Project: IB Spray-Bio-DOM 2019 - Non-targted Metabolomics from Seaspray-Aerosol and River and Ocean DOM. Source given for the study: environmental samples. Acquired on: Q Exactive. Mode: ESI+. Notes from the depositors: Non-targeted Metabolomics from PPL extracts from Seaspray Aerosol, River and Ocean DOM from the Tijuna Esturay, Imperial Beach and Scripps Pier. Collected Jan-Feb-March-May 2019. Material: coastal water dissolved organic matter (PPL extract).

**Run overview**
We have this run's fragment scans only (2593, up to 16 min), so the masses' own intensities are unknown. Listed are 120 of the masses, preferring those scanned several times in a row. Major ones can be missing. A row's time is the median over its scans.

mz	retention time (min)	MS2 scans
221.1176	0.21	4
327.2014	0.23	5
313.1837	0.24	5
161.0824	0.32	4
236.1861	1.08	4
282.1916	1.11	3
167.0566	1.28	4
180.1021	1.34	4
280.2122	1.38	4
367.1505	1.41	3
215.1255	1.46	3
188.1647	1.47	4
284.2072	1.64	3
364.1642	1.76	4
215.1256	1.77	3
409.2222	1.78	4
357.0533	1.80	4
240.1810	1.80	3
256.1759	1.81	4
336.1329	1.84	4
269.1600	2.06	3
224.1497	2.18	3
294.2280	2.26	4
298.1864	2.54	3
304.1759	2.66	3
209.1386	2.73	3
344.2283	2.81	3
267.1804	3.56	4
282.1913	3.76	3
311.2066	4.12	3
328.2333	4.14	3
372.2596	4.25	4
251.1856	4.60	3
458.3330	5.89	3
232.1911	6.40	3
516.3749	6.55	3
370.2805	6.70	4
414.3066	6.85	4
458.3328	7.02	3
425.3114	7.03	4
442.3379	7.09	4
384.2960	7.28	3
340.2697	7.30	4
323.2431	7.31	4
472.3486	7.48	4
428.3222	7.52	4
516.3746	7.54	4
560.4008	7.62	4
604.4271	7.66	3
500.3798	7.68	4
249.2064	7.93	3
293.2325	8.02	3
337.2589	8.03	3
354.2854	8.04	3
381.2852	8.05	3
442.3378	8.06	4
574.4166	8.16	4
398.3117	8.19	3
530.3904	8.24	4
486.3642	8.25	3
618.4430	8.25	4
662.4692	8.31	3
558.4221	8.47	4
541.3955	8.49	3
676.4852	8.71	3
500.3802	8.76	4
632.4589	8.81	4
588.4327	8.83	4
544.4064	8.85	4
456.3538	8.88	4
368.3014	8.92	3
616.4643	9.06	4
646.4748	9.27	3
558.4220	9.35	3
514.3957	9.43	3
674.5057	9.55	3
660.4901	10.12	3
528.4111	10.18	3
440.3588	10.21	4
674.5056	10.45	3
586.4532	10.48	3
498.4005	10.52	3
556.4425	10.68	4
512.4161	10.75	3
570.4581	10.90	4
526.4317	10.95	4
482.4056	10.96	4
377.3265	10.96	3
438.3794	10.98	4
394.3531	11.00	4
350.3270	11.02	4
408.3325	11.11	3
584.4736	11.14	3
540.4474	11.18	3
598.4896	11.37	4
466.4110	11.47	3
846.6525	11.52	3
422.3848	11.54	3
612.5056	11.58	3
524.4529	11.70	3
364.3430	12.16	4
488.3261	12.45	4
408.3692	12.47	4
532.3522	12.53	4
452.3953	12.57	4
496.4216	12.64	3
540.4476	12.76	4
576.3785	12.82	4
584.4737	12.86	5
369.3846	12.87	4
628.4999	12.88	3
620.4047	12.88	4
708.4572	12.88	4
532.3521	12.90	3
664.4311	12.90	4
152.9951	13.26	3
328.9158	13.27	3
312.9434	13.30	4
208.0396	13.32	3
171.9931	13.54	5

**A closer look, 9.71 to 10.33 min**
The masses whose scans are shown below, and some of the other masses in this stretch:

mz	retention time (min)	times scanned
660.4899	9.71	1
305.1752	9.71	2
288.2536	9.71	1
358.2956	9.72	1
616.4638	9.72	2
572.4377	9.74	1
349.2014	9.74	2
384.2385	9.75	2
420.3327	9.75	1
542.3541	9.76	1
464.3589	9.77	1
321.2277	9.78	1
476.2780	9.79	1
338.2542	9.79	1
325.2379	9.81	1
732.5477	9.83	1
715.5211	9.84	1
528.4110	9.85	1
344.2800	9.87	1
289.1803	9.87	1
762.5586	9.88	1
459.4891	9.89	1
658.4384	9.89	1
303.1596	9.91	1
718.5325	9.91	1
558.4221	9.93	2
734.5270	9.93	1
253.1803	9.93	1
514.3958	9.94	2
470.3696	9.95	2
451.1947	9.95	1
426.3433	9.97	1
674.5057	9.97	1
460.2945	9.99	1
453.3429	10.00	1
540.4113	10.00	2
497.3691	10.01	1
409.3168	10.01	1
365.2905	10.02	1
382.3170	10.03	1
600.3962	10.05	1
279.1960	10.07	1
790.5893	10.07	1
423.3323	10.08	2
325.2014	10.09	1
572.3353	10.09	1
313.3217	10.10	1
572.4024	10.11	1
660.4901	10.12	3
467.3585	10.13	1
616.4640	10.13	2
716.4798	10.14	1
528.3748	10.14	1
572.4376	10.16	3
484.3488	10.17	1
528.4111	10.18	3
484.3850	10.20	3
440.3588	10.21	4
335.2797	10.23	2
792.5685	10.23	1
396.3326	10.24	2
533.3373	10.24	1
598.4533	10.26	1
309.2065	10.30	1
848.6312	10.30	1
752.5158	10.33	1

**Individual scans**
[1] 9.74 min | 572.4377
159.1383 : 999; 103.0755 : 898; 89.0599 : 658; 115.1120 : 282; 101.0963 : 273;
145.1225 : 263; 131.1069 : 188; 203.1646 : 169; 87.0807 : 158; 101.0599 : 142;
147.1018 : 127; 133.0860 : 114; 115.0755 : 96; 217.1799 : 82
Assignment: Likely formula C28H58O10 ([M+NH4]+, ion C28H62NO10+). Class: Organooxygen compounds.
Fragment ions: m/z 87.0807 C5H11O+; m/z 89.0599 C4H9O2+; m/z 101.0599 C5H9O2+; m/z 101.0963 C6H13O+; m/z 103.0755 C5H11O2+; m/z 115.0755 C6H11O2+; m/z 115.1120 C7H15O+; m/z 131.1069 C7H15O2+; m/z 145.1225 C8H17O2+; m/z 147.1018 C7H15O3+; m/z 159.1383 C9H19O2+; m/z 203.1646 C11H23O3+; m/z 217.1799 C12H25O3+

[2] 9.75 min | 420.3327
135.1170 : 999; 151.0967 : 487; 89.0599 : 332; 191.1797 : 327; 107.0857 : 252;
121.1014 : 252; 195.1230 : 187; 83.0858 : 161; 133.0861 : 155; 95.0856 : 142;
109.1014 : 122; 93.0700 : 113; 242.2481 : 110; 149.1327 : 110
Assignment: Likely formula C22H42O6 ([M+NH4]+, ion C22H46NO6+).
Fragment ions: m/z 83.0858 C6H11+; m/z 93.0700 C7H9+; m/z 95.0856 C7H11+; m/z 107.0857 C8H11+; m/z 109.1014 C8H13+; m/z 121.1014 C9H13+; m/z 135.1170 C10H15+; m/z 149.1327 C11H17+; m/z 151.0967 C6H15O4+; m/z 191.1797 C14H23+; m/z 195.1230 C8H19O5+; m/z 242.2481 C15H32NO+

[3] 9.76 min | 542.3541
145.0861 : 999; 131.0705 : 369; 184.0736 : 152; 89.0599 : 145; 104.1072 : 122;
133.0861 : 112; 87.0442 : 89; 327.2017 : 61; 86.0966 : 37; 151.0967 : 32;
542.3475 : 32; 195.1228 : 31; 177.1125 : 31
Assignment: Likely formula C25H48O11 ([M+NH4]+, ion C25H52NO11+).
Fragment ions: m/z 87.0442 C4H7O2+; m/z 89.0599 C4H9O2+; m/z 131.0705 C6H11O3+; m/z 145.0861 C7H13O3+; m/z 327.2017 C14H31O8+

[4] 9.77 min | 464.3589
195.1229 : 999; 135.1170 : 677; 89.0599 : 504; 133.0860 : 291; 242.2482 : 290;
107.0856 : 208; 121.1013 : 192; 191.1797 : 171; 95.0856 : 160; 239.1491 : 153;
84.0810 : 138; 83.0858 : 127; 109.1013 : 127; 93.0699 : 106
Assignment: The ion is C24H50NO7+.
Fragment ions: m/z 83.0858 C6H11+; m/z 93.0699 C7H9+; m/z 95.0856 C7H11+; m/z 107.0856 C8H11+; m/z 109.1013 C8H13+; m/z 121.1013 C9H13+; m/z 135.1170 C10H15+; m/z 191.1797 C14H23+; m/z 195.1229 C8H19O5+; m/z 239.1491 C10H23O6+; m/z 242.2482 C15H32NO+

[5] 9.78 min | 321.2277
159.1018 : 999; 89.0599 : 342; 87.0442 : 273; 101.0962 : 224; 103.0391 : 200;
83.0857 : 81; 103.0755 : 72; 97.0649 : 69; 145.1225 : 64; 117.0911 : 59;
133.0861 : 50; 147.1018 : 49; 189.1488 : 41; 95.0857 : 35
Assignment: Likely formula C16H32O6 ([M+H]+, ion C16H33O6+).
Fragment ions: m/z 83.0857 C6H11+; m/z 87.0442 C4H7O2+; m/z 89.0599 C4H9O2+; m/z 97.0649 C6H9O+; m/z 101.0962 C6H13O+; m/z 103.0391 C4H7O3+; m/z 103.0755 C5H11O2+; m/z 117.0911 C6H13O2+; m/z 145.1225 C8H17O2+; m/z 147.1018 C7H15O3+; m/z 159.1018 C8H15O3+; m/z 189.1488 C10H21O3+

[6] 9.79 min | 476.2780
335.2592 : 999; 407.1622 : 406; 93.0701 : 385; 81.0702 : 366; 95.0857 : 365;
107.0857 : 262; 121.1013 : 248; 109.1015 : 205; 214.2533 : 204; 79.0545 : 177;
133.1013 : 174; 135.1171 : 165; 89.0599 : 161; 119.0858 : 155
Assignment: LPE 18:3, C23H42NO7P, [M+H]+; lysophosphatidylethanolamine by its class-specific fragments. Double-bond position and branching are not determined.
Fragment ions: m/z 79.0545 C6H7+; m/z 81.0702 C6H9+; m/z 89.0599 C4H9O2+; m/z 93.0701 C7H9+; m/z 95.0857 C7H11+; m/z 107.0857 C8H11+; m/z 109.1015 C8H13+; m/z 119.0858 C9H11+; m/z 121.1013 C9H13+; m/z 135.1171 C10H15+; m/z 214.2533 C14H32N+; m/z 335.2592 C21H35O3+

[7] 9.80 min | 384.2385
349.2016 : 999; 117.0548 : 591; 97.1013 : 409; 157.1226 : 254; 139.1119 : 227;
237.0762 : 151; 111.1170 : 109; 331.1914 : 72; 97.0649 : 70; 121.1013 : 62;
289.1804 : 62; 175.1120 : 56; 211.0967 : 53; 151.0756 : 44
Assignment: Likely formula C20H30O6 ([M+NH4]+, ion C20H34NO6+).
Fragment ions: m/z 97.0649 C6H9O+; m/z 97.1013 C7H13+; m/z 111.1170 C8H15+; m/z 117.0548 C5H9O3+; m/z 121.1013 C9H13+; m/z 139.1119 C9H15O+; m/z 151.0756 C9H11O2+; m/z 157.1226 C9H17O2+; m/z 175.1120 C12H15O+; m/z 211.0967 C11H15O4+; m/z 289.1804 C18H25O3+; m/z 331.1914 C20H27O4+ loss of 2 H2O + NH3; m/z 349.2016 C20H29O5+ loss of H2O + NH3

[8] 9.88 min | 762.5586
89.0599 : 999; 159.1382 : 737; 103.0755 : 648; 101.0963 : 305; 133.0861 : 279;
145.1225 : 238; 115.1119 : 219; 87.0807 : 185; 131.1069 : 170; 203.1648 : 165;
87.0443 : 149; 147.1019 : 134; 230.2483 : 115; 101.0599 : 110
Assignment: Ion formula probably C37H80NO14+.
Fragment ions: m/z 87.0443 C4H7O2+; m/z 87.0807 C5H11O+; m/z 89.0599 C4H9O2+; m/z 101.0599 C5H9O2+; m/z 101.0963 C6H13O+; m/z 103.0755 C5H11O2+; m/z 115.1119 C7H15O+; m/z 131.1069 C7H15O2+; m/z 145.1225 C8H17O2+; m/z 147.1019 C7H15O3+; m/z 159.1382 C9H19O2+; m/z 203.1648 C11H23O3+; m/z 230.2483 C14H32NO+

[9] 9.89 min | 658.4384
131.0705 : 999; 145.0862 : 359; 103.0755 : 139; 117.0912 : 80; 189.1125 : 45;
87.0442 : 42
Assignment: Likely formula C31H60O13 ([M+NH4]+, ion C31H64NO13+). Class: Carboxylic acids and derivatives.
Fragment ions: m/z 87.0442 C4H7O2+; m/z 103.0755 C5H11O2+; m/z 117.0912 C6H13O2+; m/z 131.0705 C6H11O3+; m/z 145.0862 C7H13O3+; m/z 189.1125 C9H17O4+

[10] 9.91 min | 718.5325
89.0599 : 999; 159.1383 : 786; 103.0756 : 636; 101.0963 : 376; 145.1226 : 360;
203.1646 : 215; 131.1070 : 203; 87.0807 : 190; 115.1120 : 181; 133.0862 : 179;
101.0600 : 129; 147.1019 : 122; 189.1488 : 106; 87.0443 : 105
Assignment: [M+NH4]+ of C35H72O13; a weak lead is CCCCCCCCCCCOCCOCCOCCOCCOCCOCCOCCOCCOCCOCCOCCOCCO or something close to it. Class: Organooxygen compounds.
Fragment ions: m/z 87.0443 C4H7O2+; m/z 87.0807 C5H11O+; m/z 89.0599 C4H9O2+; m/z 101.0600 C5H9O2+; m/z 101.0963 C6H13O+; m/z 103.0756 C5H11O2+; m/z 115.1120 C7H15O+; m/z 131.1070 C7H15O2+; m/z 145.1226 C8H17O2+; m/z 147.1019 C7H15O3+; m/z 159.1383 C9H19O2+; m/z 189.1488 C10H21O3+; m/z 203.1646 C11H23O3+

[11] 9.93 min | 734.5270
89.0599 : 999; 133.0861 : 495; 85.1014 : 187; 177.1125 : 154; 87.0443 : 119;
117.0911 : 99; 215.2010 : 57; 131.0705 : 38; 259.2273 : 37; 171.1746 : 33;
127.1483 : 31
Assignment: [M+NH4]+ of C35H72O14; a weak lead is CCCCCCCCCOCCOCCOCCOCCOCCOCCOCCOCCOCCOCCOCCOCCOCCO or something close to it.
Fragment ions: m/z 85.1014 C6H13+; m/z 87.0443 C4H7O2+; m/z 89.0599 C4H9O2+; m/z 117.0911 C6H13O2+; m/z 177.1125 C8H17O4+; m/z 215.2010 C13H27O2+
Possible structures for C35H72O14 [M+NH4]+ (probability): CCCCCCCCCOCCOCCOCCOCCOCCOCCOCCOCCOCCOCCOCCOCCOCCO, p=0.40; none of these, p=0.60

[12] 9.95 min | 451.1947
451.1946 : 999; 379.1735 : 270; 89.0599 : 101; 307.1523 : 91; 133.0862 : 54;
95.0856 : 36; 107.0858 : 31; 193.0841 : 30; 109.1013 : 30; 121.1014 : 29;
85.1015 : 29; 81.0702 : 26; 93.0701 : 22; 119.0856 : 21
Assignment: [M+Na]+ of C21H32O9; probably Ebecryl 53, C=CC(=O)OCCCOCC(COCCCOC(=O)C=C)OCCCOC(=O)C=C or a near isomer.
Fragment ions: m/z 81.0702 C6H9+; m/z 85.1015 C6H13+; m/z 89.0599 C4H9O2+; m/z 93.0701 C7H9+; m/z 95.0856 C7H11+; m/z 107.0858 C8H11+; m/z 109.1013 C8H13+; m/z 119.0856 C9H11+; m/z 121.1014 C9H13+; m/z 193.0841 C9H14NaO3+; m/z 307.1523 C15H24NaO5+; m/z 379.1735 C18H28NaO7+ loss of C3H4O2; m/z 451.1946 precursor
Possible structures for C21H32O9 [M+Na]+ (probability): Ebecryl 53, C=CC(=O)OCCCOCC(COCCCOC(=O)C=C)OCCCOC(=O)C=C, p=0.49; C=CC(=O)OC(C)COCC(COCC(C)OC(=O)C=C)OCC(C)OC(=O)C=C, p=0.04; none of these, p=0.47

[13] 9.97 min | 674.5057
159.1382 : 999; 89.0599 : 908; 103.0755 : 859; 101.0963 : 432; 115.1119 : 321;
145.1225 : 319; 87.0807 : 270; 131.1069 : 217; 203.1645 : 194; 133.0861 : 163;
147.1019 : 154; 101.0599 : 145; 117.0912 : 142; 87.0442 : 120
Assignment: [M+NH4]+ of C33H68O12; a weak lead is CCCCCCCCCCCOCCOCCOCCOCCOCCOCCOCCOCCOCCOCCOCCO or something close to it. Class: Organooxygen compounds.
Fragment ions: m/z 87.0442 C4H7O2+; m/z 87.0807 C5H11O+; m/z 89.0599 C4H9O2+; m/z 101.0599 C5H9O2+; m/z 101.0963 C6H13O+; m/z 103.0755 C5H11O2+; m/z 115.1119 C7H15O+; m/z 117.0912 C6H13O2+; m/z 131.1069 C7H15O2+; m/z 145.1225 C8H17O2+; m/z 147.1019 C7H15O3+; m/z 159.1382 C9H19O2+; m/z 203.1645 C11H23O3+

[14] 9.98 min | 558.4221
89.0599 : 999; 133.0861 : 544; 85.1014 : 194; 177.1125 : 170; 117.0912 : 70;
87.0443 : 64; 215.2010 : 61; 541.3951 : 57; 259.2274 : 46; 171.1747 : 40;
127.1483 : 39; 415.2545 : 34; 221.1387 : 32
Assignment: [M+NH4]+ of C27H56O10; best candidate, uncertain: CCCCCCCCCOCCOCCOCCOCCOCCOCCOCCOCCOCCO. Class: Organooxygen compounds.
Fragment ions: m/z 85.1014 C6H13+; m/z 87.0443 C4H7O2+; m/z 89.0599 C4H9O2+; m/z 117.0912 C6H13O2+; m/z 171.1747 C11H23O+; m/z 177.1125 C8H17O4+; m/z 215.2010 C13H27O2+; m/z 259.2274 C15H31O3+; m/z 541.3951 C27H57O10+ loss of NH3
Possible structures for C27H56O10 [M+NH4]+ (probability): CCCCCCCCCOCCOCCOCCOCCOCCOCCOCCOCCOCCO, p=0.70; none of these, p=0.30

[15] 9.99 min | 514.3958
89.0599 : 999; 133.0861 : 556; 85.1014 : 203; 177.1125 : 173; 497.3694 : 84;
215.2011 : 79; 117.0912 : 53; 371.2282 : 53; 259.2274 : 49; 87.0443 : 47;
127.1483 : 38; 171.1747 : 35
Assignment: [M+NH4]+ of C25H52O9; best candidate, uncertain: CCCCCCCCCOCCOCCOCCOCCOCCOCCOCCOCCO. Class: Organooxygen compounds.
Fragment ions: m/z 85.1014 C6H13+; m/z 87.0443 C4H7O2+; m/z 89.0599 C4H9O2+; m/z 117.0912 C6H13O2+; m/z 177.1125 C8H17O4+; m/z 215.2011 C13H27O2+; m/z 259.2274 C15H31O3+; m/z 371.2282 C16H35O9+; m/z 497.3694 C25H53O9+ loss of NH3
Possible structures for C25H52O9 [M+NH4]+ (probability): CCCCCCCCCOCCOCCOCCOCCOCCOCCOCCOCCO, p=0.65; none of these, p=0.35

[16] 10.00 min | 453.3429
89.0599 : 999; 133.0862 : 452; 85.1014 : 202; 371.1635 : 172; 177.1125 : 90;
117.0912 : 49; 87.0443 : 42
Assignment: [M+H]+ of C23H48O8; best candidate, uncertain: CCCCCCCCCOCCOCCOCCOCCOCCOCCOCCO.
Fragment ions: m/z 85.1014 C6H13+; m/z 87.0443 C4H7O2+; m/z 89.0599 C4H9O2+; m/z 117.0912 C6H13O2+; m/z 177.1125 C8H17O4+
Possible structures for C23H48O8 [M+H]+ (probability): CCCCCCCCCOCCOCCOCCOCCOCCOCCOCCO, p=0.51; CC(C)CCCCCCOCCOCCOCCOCCOCCOCCOCCO (in silico), p=0.03; none of these, p=0.46

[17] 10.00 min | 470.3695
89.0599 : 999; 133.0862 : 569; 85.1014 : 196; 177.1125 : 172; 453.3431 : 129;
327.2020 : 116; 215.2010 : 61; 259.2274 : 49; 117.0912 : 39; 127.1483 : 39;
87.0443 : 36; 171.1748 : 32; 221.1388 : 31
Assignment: Appears at about the same time as scan 16, and the two masses fit one molecule, C23H48O8, as [M+H]+ there and [M+NH4]+ here. [M+NH4]+ of C23H48O8; best candidate, uncertain: CCCCCCCCCOCCOCCOCCOCCOCCOCCOCCO. Class: Organooxygen compounds.
Fragment ions: m/z 85.1014 C6H13+; m/z 89.0599 C4H9O2+; m/z 177.1125 C8H17O4+; m/z 215.2010 C13H27O2+; m/z 327.2020 C14H31O8+; m/z 453.3431 C23H49O8+ loss of NH3
Possible structures for C23H48O8 [M+NH4]+ (probability): CCCCCCCCCOCCOCCOCCOCCOCCOCCOCCO, p=0.62; none of these, p=0.38

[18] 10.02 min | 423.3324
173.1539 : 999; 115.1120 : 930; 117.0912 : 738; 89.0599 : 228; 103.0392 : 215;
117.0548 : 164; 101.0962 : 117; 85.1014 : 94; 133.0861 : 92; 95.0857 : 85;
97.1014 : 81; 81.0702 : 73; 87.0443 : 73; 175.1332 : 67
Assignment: Likely formula C22H46O7 ([M+H]+, ion C22H47O7+).
Fragment ions: m/z 81.0702 C6H9+; m/z 85.1014 C6H13+; m/z 87.0443 C4H7O2+; m/z 89.0599 C4H9O2+; m/z 95.0857 C7H11+; m/z 97.1014 C7H13+; m/z 101.0962 C6H13O+; m/z 103.0392 C4H7O3+; m/z 115.1120 C7H15O+; m/z 117.0548 C5H9O3+; m/z 117.0912 C6H13O2+; m/z 173.1539 C10H21O2+; m/z 175.1332 C9H19O3+
Possible structures for C22H46O7 [M+H]+ (probability): CCCCOCC(C)OCC(C)OCC(C)OCC(C)OCC(C)OCC(C)O, p=0.10; CC(C)COC(C)COC(C)COC(C)COC(C)COC(C)COC(C)CO, p=0.07; CCCCOC(C)COC(C)COC(C)COC(C)COC(C)COC(C)CO, p=0.06; none of these, p=0.77

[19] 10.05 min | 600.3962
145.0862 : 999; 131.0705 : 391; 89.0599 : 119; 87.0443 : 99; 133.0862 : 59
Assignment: Likely formula C28H54O12 ([M+NH4]+, ion C28H58NO12+).
Fragment ions: m/z 87.0443 C4H7O2+; m/z 89.0599 C4H9O2+; m/z 131.0705 C6H11O3+; m/z 145.0862 C7H13O3+

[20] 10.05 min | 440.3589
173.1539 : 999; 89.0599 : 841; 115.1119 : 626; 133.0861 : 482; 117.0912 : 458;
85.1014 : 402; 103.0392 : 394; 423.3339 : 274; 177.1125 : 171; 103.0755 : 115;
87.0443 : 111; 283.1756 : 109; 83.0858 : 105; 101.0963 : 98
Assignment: Likely formula C22H46O7 ([M+NH4]+, ion C22H50NO7+). Class: Organooxygen compounds. This scan alone may not settle the call.
Fragment ions: m/z 83.0858 C6H11+; m/z 85.1014 C6H13+; m/z 87.0443 C4H7O2+; m/z 89.0599 C4H9O2+; m/z 101.0963 C6H13O+; m/z 103.0392 C4H7O3+; m/z 103.0755 C5H11O2+; m/z 115.1119 C7H15O+; m/z 117.0912 C6H13O2+; m/z 173.1539 C10H21O2+; m/z 177.1125 C8H17O4+; m/z 283.1756 C12H27O7+
Possible structures for C22H46O7 [M+NH4]+ (probability): CCCCCCCCCCOCCOCCOCCOCCOCCOCCO, p=0.41; CC(C)CCCCCCCOCCOCCOCCOCCOCCOCCO, p=0.05; none of these, p=0.54

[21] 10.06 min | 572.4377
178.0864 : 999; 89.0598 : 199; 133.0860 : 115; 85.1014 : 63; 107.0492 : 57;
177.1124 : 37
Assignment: The ion is C28H62NO10+. Class: Organooxygen compounds. This scan alone may not settle the call.
Fragment ions: m/z 85.1014 C6H13+; m/z 89.0598 C4H9O2+; m/z 107.0492 C7H7O+; m/z 178.0864 C10H12NO2+

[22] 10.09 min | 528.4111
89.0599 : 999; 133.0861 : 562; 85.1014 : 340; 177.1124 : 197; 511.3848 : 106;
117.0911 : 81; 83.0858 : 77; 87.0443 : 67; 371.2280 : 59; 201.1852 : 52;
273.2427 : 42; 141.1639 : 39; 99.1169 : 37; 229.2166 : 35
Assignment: [M+NH4]+ of C26H54O9; a weak lead is CCCCCCCCCCOCCOCCOCCOCCOCCOCCOCCOCCO or something close to it. Class: Organooxygen compounds.
Fragment ions: m/z 83.0858 C6H11+; m/z 85.1014 C6H13+; m/z 87.0443 C4H7O2+; m/z 89.0599 C4H9O2+; m/z 117.0911 C6H13O2+; m/z 177.1124 C8H17O4+; m/z 201.1852 C12H25O2+; m/z 273.2427 C16H33O3+; m/z 371.2280 C16H35O9+; m/z 511.3848 C26H55O9+ loss of NH3

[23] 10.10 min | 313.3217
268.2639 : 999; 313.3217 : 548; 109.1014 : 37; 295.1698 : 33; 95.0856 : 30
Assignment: [M+H]+ of C19H40N2O; probably N-[3-(dimethylamino)propyl]tetradecanamide, CCCCCCCCCCCCCC(=O)NCCCN(C)C or a near isomer. Class: Fatty Acyls.
Fragment ions: m/z 268.2639 C17H34NO+ loss of C2H7N; m/z 313.3217 precursor

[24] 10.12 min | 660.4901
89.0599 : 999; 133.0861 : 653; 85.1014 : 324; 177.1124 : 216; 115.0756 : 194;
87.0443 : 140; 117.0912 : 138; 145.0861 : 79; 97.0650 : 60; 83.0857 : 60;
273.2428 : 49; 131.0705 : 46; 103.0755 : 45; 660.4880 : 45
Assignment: [M+NH4]+ of C32H66O12; a weak lead is CCCCCCCCCCOCCOCCOCCOCCOCCOCCOCCOCCOCCOCCOCCO or something close to it. Class: Organooxygen compounds.
Fragment ions: m/z 83.0857 C6H11+; m/z 85.1014 C6H13+; m/z 87.0443 C4H7O2+; m/z 89.0599 C4H9O2+; m/z 97.0650 C6H9O+; m/z 103.0755 C5H11O2+; m/z 115.0756 C6H11O2+; m/z 117.0912 C6H13O2+; m/z 131.0705 C6H11O3+; m/z 145.0861 C7H13O3+; m/z 177.1124 C8H17O4+; m/z 273.2428 C16H33O3+; m/z 660.4880 precursor

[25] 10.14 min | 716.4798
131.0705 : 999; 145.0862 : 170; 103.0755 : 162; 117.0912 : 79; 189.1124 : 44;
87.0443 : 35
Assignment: Likely formula C34H66O14 ([M+NH4]+, ion C34H70NO14+).
Fragment ions: m/z 103.0755 C5H11O2+; m/z 117.0912 C6H13O2+; m/z 131.0705 C6H11O3+; m/z 145.0862 C7H13O3+; m/z 189.1124 C9H17O4+

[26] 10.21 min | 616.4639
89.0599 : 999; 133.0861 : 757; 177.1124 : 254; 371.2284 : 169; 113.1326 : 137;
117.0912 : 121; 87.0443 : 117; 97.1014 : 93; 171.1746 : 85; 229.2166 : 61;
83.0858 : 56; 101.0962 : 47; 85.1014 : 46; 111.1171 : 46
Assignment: [M+NH4]+ of C30H62O11; a weak lead is CCCCCCCCCCOCCOCCOCCOCCOCCOCCOCCOCCOCCOCCO or something close to it.
Fragment ions: m/z 83.0858 C6H11+; m/z 85.1014 C6H13+; m/z 87.0443 C4H7O2+; m/z 89.0599 C4H9O2+; m/z 97.1014 C7H13+; m/z 101.0962 C6H13O+; m/z 111.1171 C8H15+; m/z 113.1326 C8H17+; m/z 117.0912 C6H13O2+; m/z 171.1746 C11H23O+; m/z 177.1124 C8H17O4+; m/z 229.2166 C14H29O2+; m/z 371.2284 C16H35O9+

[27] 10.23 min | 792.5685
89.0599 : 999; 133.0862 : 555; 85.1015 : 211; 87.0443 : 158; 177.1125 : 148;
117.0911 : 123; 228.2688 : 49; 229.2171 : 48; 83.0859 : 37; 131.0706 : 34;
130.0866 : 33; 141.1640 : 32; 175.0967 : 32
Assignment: [M+NH4]+ of C38H78O15; a weak lead is CCCCCCCCCCOCCOCCOCCOCCOCCOCCOCCOCCOCCOCCOCCOCCOCCOCCO or something close to it. Class: Organooxygen compounds.
Fragment ions: m/z 85.1015 C6H13+; m/z 87.0443 C4H7O2+; m/z 89.0599 C4H9O2+; m/z 117.0911 C6H13O2+; m/z 177.1125 C8H17O4+; m/z 228.2688 C15H34N+; m/z 229.2171 C14H29O2+

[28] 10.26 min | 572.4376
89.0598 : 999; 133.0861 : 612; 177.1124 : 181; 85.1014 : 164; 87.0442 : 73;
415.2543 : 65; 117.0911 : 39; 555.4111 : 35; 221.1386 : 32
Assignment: [M+NH4]+ of C28H58O10; a weak lead is CCCCCCCCCCOCCOCCOCCOCCOCCOCCOCCOCCOCCO or something close to it. Class: Organooxygen compounds.
Fragment ions: m/z 85.1014 C6H13+; m/z 87.0442 C4H7O2+; m/z 89.0598 C4H9O2+; m/z 177.1124 C8H17O4+; m/z 415.2543 C18H39O10+

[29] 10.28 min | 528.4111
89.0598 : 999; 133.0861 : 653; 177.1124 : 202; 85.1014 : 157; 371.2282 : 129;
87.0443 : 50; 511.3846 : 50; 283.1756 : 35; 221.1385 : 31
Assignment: [M+NH4]+ of C26H54O9; a weak lead is CCCCCCCCCCOCCOCCOCCOCCOCCOCCOCCOCCO or something close to it. Class: Organooxygen compounds.
Fragment ions: m/z 85.1014 C6H13+; m/z 87.0443 C4H7O2+; m/z 89.0598 C4H9O2+; m/z 177.1124 C8H17O4+; m/z 371.2282 C16H35O9+; m/z 511.3846 C26H55O9+ loss of NH3

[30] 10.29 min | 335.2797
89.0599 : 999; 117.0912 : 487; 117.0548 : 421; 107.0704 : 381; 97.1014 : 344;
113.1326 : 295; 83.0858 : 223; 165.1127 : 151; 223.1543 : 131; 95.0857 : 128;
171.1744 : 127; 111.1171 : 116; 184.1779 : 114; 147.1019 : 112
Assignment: Likely formula C18H38O5 ([M+H]+, ion C18H39O5+).
Fragment ions: m/z 83.0858 C6H11+; m/z 95.0857 C7H11+; m/z 97.1014 C7H13+; m/z 107.0704 C4H11O3+; m/z 111.1171 C8H15+; m/z 113.1326 C8H17+; m/z 117.0548 C5H9O3+; m/z 117.0912 C6H13O2+; m/z 147.1019 C7H15O3+; m/z 165.1127 C7H17O4+; m/z 171.1744 C11H23O+; m/z 223.1543 C10H23O5+

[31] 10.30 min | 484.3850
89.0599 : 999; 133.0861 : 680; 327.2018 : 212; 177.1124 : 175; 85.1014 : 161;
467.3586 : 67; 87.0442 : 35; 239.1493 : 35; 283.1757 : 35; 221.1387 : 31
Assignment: [M+NH4]+ of C24H50O8; a weak lead is CCCCCCCCCCOCCOCCOCCOCCOCCOCCOCCO or something close to it. Class: Organooxygen compounds.
Fragment ions: m/z 85.1014 C6H13+; m/z 89.0599 C4H9O2+; m/z 177.1124 C8H17O4+; m/z 327.2018 C14H31O8+; m/z 467.3586 C24H51O8+ loss of NH3

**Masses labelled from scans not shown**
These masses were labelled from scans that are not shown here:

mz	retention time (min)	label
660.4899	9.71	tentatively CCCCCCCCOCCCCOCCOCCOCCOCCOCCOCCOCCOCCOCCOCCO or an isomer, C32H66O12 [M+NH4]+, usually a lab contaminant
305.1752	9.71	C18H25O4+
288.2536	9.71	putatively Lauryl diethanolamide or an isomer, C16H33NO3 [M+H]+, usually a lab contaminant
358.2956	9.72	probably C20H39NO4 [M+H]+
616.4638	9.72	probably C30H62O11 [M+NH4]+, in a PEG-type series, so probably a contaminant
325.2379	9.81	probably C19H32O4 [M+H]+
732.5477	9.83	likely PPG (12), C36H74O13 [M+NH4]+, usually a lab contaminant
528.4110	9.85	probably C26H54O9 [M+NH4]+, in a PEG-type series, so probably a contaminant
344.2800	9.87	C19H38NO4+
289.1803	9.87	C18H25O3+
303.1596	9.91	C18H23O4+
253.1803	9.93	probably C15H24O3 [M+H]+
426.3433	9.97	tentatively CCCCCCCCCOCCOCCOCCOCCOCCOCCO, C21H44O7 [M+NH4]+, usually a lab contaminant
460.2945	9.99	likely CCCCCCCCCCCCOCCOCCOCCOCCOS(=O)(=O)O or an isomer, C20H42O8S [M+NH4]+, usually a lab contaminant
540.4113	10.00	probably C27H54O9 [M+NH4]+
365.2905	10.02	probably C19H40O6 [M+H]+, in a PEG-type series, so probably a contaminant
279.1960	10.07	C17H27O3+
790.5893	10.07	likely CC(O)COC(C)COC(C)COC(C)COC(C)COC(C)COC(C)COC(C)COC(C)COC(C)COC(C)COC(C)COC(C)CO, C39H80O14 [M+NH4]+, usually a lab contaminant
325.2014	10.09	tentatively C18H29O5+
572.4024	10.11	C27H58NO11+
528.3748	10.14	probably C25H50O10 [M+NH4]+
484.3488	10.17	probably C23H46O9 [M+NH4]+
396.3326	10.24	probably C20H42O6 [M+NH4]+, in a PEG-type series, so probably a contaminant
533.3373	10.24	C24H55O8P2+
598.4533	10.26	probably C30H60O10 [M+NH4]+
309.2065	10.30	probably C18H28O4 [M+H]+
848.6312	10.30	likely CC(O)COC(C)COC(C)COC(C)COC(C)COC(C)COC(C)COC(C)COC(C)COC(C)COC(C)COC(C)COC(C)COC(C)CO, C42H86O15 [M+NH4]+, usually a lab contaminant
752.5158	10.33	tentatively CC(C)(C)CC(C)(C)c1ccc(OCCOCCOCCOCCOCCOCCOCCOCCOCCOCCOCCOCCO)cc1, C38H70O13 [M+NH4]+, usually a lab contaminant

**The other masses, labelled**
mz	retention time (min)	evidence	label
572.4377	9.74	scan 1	probably C28H58O10 [M+NH4]+, in a PEG-type series, so probably a contaminant
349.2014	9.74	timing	probably [M+H-H2O]+ of the molecule that gives 384.2385 (C20H30O6)
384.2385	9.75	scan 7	probably C20H30O6 [M+NH4]+
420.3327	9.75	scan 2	probably C22H42O6 [M+NH4]+
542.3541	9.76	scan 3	probably C25H48O11 [M+NH4]+
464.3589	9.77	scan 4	C24H50NO7+
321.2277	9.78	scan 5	probably C16H32O6 [M+H]+
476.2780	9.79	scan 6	LPE 18:3, C23H42NO7P [M+H]+
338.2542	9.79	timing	probably [M+NH4]+ of the molecule that gives 321.2277 (C16H32O6)
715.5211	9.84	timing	probably [M+H]+ of the molecule that gives 732.5477 (likely PPG (12)), usually a lab contaminant
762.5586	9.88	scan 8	tentatively C37H80NO14+, in a PEG-type series, so probably a contaminant
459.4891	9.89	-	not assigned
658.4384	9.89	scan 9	probably C31H60O13 [M+NH4]+
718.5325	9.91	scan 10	tentatively CCCCCCCCCCCOCCOCCOCCOCCOCCOCCOCCOCCOCCOCCOCCOCCO or an isomer, C35H72O13 [M+NH4]+, usually a lab contaminant
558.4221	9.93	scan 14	tentatively CCCCCCCCCOCCOCCOCCOCCOCCOCCOCCOCCOCCO, C27H56O10 [M+NH4]+, usually a lab contaminant
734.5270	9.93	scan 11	tentatively CCCCCCCCCOCCOCCOCCOCCOCCOCCOCCOCCOCCOCCOCCOCCOCCO or an isomer, C35H72O14 [M+NH4]+, usually a lab contaminant
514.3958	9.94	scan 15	tentatively CCCCCCCCCOCCOCCOCCOCCOCCOCCOCCOCCO, C25H52O9 [M+NH4]+, usually a lab contaminant
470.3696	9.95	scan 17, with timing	probably [M+NH4]+ of the molecule that gives 453.3429 (tentatively CCCCCCCCCOCCOCCOCCOCCOCCOCCOCCO), usually a lab contaminant
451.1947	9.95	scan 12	likely Ebecryl 53 or an isomer, C21H32O9 [M+Na]+
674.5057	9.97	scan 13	tentatively CCCCCCCCCCCOCCOCCOCCOCCOCCOCCOCCOCCOCCOCCOCCO or an isomer, C33H68O12 [M+NH4]+, usually a lab contaminant
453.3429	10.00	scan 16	tentatively CCCCCCCCCOCCOCCOCCOCCOCCOCCOCCO, C23H48O8 [M+H]+, usually a lab contaminant
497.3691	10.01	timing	probably [M+H]+ of the molecule that gives 514.3958 (tentatively CCCCCCCCCOCCOCCOCCOCCOCCOCCOCCOCCO), usually a lab contaminant
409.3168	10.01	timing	probably [M+H]+ of the molecule that gives 426.3433 (tentatively CCCCCCCCCOCCOCCOCCOCCOCCOCCO), usually a lab contaminant
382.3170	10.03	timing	probably [M+NH4]+ of the molecule that gives 365.2905 (C19H40O6), in a PEG-type series, so probably a contaminant
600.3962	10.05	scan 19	probably C28H54O12 [M+NH4]+
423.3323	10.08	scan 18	probably C22H46O7 [M+H]+
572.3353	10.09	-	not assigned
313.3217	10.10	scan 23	likely N-[3-(dimethylamino)propyl]tetradecanamide or an isomer, C19H40N2O [M+H]+, usually a lab contaminant
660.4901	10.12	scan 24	tentatively CCCCCCCCCCOCCOCCOCCOCCOCCOCCOCCOCCOCCOCCOCCO or an isomer, C32H66O12 [M+NH4]+, usually a lab contaminant
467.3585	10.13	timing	probably [M+H]+ of the molecule that gives 484.3850 (tentatively CCCCCCCCCCOCCOCCOCCOCCOCCOCCOCCO or an isomer), usually a lab contaminant
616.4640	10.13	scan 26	tentatively CCCCCCCCCCOCCOCCOCCOCCOCCOCCOCCOCCOCCOCCO or an isomer, C30H62O11 [M+NH4]+, usually a lab contaminant
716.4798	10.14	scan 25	probably C34H66O14 [M+NH4]+
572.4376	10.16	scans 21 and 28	tentatively CCCCCCCCCCOCCOCCOCCOCCOCCOCCOCCOCCOCCO or an isomer, C28H58O10 [M+NH4]+, usually a lab contaminant
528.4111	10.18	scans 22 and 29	tentatively CCCCCCCCCCOCCOCCOCCOCCOCCOCCOCCOCCO or an isomer, C26H54O9 [M+NH4]+, usually a lab contaminant
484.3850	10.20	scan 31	tentatively CCCCCCCCCCOCCOCCOCCOCCOCCOCCOCCO or an isomer, C24H50O8 [M+NH4]+, usually a lab contaminant
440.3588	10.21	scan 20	probably C22H46O7 [M+NH4]+, in a PEG-type series, so probably a contaminant
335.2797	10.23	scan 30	probably C18H38O5 [M+H]+
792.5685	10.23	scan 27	tentatively CCCCCCCCCCOCCOCCOCCOCCOCCOCCOCCOCCOCCOCCOCCOCCOCCOCCO or an isomer, C38H78O15 [M+NH4]+, usually a lab contaminant

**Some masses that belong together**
- At 9.75 min, 2 masses probably come from one molecule, C20H30O6: 384.2385 [M+NH4]+ and 349.2014 [M+H-H2O]+.
- At 9.78 min, 2 masses probably come from one molecule, C16H32O6: 321.2277 [M+H]+ and 338.2542 [M+NH4]+.
- At 9.83 min, 2 masses probably come from one molecule, likely PPG (12) (C36H74O13), usually a lab contaminant: 732.5477 [M+NH4]+ and 715.5211 [M+H]+.
- At 9.94 min, 2 masses probably come from one molecule, tentatively CCCCCCCCCOCCOCCOCCOCCOCCOCCOCCOCCO (C25H52O9), usually a lab contaminant: 514.3958 [M+NH4]+ and 497.3691 [M+H]+.
- At 9.97 min, 2 masses probably come from one molecule, tentatively CCCCCCCCCOCCOCCOCCOCCOCCOCCO (C21H44O7), usually a lab contaminant: 426.3433 [M+NH4]+ and 409.3168 [M+H]+.
- At 10.00 min, 2 masses probably come from one molecule, tentatively CCCCCCCCCOCCOCCOCCOCCOCCOCCOCCO (C23H48O8), usually a lab contaminant: 453.3429 [M+H]+ and 470.3696 [M+NH4]+.
- At 10.02 min, 2 masses probably come from one molecule, C19H40O6, in a PEG-type series, so probably a contaminant: 365.2905 [M+H]+ and 382.3170 [M+NH4]+.
- At 10.20 min, 2 masses probably come from one molecule, tentatively CCCCCCCCCCOCCOCCOCCOCCOCCOCCOCCO or an isomer (C24H50O8), usually a lab contaminant: 484.3850 [M+NH4]+ and 467.3585 [M+H]+.